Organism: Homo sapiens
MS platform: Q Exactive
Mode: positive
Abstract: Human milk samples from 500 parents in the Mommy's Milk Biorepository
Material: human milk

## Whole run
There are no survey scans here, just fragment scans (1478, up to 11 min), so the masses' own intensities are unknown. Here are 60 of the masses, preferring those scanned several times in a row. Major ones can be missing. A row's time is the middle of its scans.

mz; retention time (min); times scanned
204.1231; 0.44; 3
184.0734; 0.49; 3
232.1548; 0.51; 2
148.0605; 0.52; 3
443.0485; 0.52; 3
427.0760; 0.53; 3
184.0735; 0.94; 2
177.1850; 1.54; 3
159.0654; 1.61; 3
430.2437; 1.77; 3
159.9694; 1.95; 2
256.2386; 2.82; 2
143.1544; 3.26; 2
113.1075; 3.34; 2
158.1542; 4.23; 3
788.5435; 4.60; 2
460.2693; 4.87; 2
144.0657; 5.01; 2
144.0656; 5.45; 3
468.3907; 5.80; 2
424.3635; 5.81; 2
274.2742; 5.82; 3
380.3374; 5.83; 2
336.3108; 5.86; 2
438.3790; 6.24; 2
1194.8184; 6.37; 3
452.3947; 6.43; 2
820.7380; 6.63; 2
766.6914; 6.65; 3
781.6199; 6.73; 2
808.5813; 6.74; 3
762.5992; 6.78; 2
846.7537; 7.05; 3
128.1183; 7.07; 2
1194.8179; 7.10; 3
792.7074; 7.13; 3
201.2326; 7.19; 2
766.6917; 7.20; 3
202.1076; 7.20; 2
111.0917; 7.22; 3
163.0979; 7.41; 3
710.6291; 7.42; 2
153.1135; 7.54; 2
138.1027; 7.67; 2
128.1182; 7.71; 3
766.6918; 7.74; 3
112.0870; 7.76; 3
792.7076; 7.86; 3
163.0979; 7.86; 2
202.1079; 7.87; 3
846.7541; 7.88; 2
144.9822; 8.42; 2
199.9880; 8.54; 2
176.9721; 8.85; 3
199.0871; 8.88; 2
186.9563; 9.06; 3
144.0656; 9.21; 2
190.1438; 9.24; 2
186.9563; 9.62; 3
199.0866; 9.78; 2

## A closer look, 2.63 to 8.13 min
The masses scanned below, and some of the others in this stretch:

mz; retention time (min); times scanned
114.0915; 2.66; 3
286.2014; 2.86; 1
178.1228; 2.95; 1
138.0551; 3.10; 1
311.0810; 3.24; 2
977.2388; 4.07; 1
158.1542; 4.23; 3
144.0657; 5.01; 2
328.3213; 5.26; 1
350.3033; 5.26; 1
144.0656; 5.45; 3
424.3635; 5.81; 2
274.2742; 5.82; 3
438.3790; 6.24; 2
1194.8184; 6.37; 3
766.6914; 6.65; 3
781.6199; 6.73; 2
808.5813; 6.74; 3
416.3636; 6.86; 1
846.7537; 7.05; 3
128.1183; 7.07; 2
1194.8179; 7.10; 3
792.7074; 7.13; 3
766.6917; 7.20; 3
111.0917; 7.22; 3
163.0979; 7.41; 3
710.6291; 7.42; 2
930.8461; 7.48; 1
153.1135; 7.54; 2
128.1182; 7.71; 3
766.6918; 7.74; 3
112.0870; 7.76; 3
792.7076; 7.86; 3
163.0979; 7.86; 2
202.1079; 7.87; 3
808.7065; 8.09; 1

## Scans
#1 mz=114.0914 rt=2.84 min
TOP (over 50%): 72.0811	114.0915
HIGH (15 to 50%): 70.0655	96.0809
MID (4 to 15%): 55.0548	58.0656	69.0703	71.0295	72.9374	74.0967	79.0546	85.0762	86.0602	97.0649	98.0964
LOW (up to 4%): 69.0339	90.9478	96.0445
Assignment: The ion is C6H12NO+. (p = 1.00).
Fragment ions: 55.0548 C4H7+; 58.0656 C3H8N+; 69.0339 C4H5O+; 69.0703 C5H9+; 70.0655 C4H8N+; 72.0811 C4H10N+; 79.0546 C6H7+; 86.0602 C4H8NO+; 96.0809 C6H10N+; 97.0649 C6H9O+; 114.0915 C6H12NO+ (precursor)

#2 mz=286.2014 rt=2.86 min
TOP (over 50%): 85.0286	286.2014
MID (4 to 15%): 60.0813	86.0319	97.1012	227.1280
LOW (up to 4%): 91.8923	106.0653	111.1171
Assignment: acylcarnitine; CAR 8:1; C15H27NO4; [M+H]+.
Fragment ions: 60.0813 C3H10N+; 85.0286 C4H5O2+; 97.1012 C7H13+; 227.1280 C12H19O4+; 286.2014 C15H28NO4+ (precursor)

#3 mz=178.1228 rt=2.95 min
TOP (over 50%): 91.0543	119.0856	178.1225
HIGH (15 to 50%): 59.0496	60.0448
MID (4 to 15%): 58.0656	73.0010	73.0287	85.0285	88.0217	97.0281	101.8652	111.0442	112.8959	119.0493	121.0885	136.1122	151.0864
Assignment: Likely formula C11H15NO ([M+H]+, ion C11H16NO+). (p = 0.97).
Fragment ions: 58.0656 C3H8N+; 59.0496 C3H7O+; 60.0448 C2H6NO+; 91.0543 C7H7+; 119.0493 C8H7O+; 119.0856 C9H11+; 136.1122 C9H14N+; 178.1225 C11H16NO+ (precursor)
Ranked candidates for C11H15NO [M+H]+: CC(=O)NC(C)Cc1ccccc1, p=0.29; not listed, p=0.71

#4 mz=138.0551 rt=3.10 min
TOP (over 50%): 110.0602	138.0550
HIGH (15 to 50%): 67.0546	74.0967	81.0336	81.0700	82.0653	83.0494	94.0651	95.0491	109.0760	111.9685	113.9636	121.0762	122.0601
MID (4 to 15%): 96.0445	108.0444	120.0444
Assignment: The ion is C7H8NO2+. (p = 0.99).
Fragment ions: 67.0546 C5H7+; 81.0336 C5H5O+; 82.0653 C5H8N+; 83.0494 C5H7O+; 94.0651 C6H8N+; 95.0491 C6H7O+; 96.0445 C5H6NO+; 108.0444 C6H6NO+; 110.0602 C6H8NO+; 120.0444 C7H6NO+; 138.0550 C7H8NO2+ (precursor)

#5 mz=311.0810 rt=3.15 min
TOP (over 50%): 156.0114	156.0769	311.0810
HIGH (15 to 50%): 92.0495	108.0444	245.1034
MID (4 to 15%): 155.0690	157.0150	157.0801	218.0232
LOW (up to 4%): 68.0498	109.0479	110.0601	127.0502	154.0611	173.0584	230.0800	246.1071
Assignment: Level 2: Sulfadimethoxine | C12H14N4O4S | [M+H]+ | O(C)c1nc(NS(=O)(=O)c2ccc(N)cc2)cc(OC)n1 The spectrum does not separate it from Sulfadoxine (COc1ncnc(NS(=O)(=O)c2ccc(N)cc2)c1OC).
Fragment ions: 92.0495 C6H6N+; 108.0444 C6H6NO+; 110.0601 C6H8NO+; 127.0502 C5H7N2O2+; 154.0611 C6H8N3O2+; 156.0114 C6H6NO2S+; 156.0769 C6H10N3O2+; 218.0232 C6H8N3O4S+; 245.1034 C12H13N4O2+; 311.0810 C12H15N4O4S+ (precursor)

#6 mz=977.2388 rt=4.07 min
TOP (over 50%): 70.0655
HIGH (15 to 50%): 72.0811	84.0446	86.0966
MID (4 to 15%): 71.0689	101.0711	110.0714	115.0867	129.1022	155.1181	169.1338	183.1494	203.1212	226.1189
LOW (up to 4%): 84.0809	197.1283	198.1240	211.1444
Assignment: By mass alone: 169.1338 C9H17N2O+, 155.1181 C8H15N2O+, 115.0867 C5H11N2O+, 110.0714 C5H8N3+, 101.0711 C4H9N2O+, 86.0966 C5H12N+, 84.0446 C4H6NO+, 72.0811 C4H10N+, 70.0655 C4H8N+. Formula: undetermined. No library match.

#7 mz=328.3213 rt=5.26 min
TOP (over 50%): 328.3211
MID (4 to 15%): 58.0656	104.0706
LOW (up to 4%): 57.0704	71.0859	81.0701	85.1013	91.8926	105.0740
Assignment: Likely carboxymethyl-hexadecyl-dimethylazanium, CCCCCCCCCCCCCCCC[N+](C)(C)CC(=O)[O-] or a close isomer (C20H41NO2, [M+H]+). (p = 0.81). Likely class: Carboxylic acids and derivatives.
Fragment ions: 57.0704 C4H9+; 58.0656 C3H8N+; 71.0859 C5H11+; 81.0701 C6H9+; 85.1013 C6H13+; 104.0706 C4H10NO2+; 328.3211 C20H42NO2+ (precursor)

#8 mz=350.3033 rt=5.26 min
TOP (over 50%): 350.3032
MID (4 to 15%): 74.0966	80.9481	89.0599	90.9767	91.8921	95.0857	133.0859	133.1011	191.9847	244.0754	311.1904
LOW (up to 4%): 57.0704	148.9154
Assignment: Appears at about the same time as scan 7, and the two masses fit one molecule, C20H41NO2, as [M+H]+ there and [M+Na]+ here. So this ion is probably C20H41NNaO2+.

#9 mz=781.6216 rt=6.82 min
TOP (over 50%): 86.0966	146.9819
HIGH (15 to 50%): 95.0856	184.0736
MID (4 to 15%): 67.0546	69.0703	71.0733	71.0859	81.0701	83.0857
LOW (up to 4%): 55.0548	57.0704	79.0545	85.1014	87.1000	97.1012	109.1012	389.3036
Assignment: By mass alone: 95.0856 C7H11+, 86.0966 C5H12N+, 83.0857 C6H11+, 81.0701 C6H9+, 71.0859 C5H11+, 69.0703 C5H9+, 67.0546 C5H7+. Formula: undetermined. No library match.

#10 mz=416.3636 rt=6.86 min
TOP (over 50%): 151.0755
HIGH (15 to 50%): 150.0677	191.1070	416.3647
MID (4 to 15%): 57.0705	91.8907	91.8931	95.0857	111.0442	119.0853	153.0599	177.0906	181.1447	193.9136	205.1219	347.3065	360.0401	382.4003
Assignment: By mass alone: 151.0755 C9H11O2+, 119.0853 C9H11+, 111.0442 C6H7O2+, 95.0857 C7H11+. Formula: undetermined. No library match.

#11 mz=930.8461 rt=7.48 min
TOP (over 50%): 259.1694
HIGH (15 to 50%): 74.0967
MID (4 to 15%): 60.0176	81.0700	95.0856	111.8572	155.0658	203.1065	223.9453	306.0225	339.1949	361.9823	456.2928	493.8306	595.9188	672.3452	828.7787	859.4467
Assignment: By mass alone: 81.0700 C6H9+, 74.0967 C4H12N+. Formula: undetermined. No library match.

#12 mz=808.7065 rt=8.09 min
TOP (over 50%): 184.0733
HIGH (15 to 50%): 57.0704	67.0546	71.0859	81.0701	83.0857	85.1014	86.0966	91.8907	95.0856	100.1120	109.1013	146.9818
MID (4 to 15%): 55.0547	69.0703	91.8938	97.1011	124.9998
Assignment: By mass alone: 109.1013 C8H13+, 100.1120 C6H14N+, 97.1011 C7H13+, 95.0856 C7H11+, 86.0966 C5H12N+, 85.1014 C6H13+, 83.0857 C6H11+, 81.0701 C6H9+, 71.0859 C5H11+, 69.0703 C5H9+, 67.0546 C5H7+, 57.0704 C4H9+, 55.0547 C4H7+. Formula: undetermined. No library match.

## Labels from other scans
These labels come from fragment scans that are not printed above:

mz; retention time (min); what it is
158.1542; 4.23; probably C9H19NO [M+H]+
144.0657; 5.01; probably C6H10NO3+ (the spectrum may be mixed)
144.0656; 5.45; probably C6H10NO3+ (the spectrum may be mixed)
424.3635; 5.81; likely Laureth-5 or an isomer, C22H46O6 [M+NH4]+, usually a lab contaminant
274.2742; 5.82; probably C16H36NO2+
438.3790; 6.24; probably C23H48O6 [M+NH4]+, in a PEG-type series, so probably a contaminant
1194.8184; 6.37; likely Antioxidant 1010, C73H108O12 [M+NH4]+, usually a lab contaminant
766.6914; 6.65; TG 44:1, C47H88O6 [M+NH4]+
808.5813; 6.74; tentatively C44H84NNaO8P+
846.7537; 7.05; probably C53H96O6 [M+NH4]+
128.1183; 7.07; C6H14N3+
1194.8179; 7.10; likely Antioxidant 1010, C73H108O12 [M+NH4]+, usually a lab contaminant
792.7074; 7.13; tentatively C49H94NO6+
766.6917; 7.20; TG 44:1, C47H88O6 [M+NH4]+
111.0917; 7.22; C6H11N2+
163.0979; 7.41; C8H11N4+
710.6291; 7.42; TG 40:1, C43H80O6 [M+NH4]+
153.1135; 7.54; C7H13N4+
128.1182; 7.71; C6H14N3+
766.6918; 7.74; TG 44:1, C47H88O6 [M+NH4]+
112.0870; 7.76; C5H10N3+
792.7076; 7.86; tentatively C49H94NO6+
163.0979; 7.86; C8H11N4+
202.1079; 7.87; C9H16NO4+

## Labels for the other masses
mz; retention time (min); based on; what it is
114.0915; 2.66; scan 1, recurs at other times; C6H12NO+ (perhaps background, or a peak's tail)
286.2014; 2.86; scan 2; CAR 8:1, C15H27NO4 [M+H]+
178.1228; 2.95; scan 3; probably C11H15NO [M+H]+
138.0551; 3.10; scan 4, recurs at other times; C7H8NO2+ (perhaps background, or a peak's tail)
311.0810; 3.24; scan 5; putatively Sulfadimethoxine or an isomer, C12H14N4O4S [M+H]+, often an added standard
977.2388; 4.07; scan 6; unknown
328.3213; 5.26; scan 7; likely carboxymethyl-hexadecyl-dimethylazanium or an isomer, C20H41NO2 [M+H]+, usually a lab contaminant
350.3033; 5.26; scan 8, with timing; probably [M+Na]+ of the molecule that gives 328.3213 (likely carboxymethyl-hexadecyl-dimethylazanium or an isomer), usually a lab contaminant
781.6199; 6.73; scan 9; unknown
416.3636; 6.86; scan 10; unknown
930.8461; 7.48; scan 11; unknown
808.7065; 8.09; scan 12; unknown

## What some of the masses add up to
- At 5.26 min, 2 masses probably come from one molecule, likely carboxymethyl-hexadecyl-dimethylazanium or an isomer (C20H41NO2), usually a lab contaminant: 328.3213 [M+H]+ and 350.3033 [M+Na]+.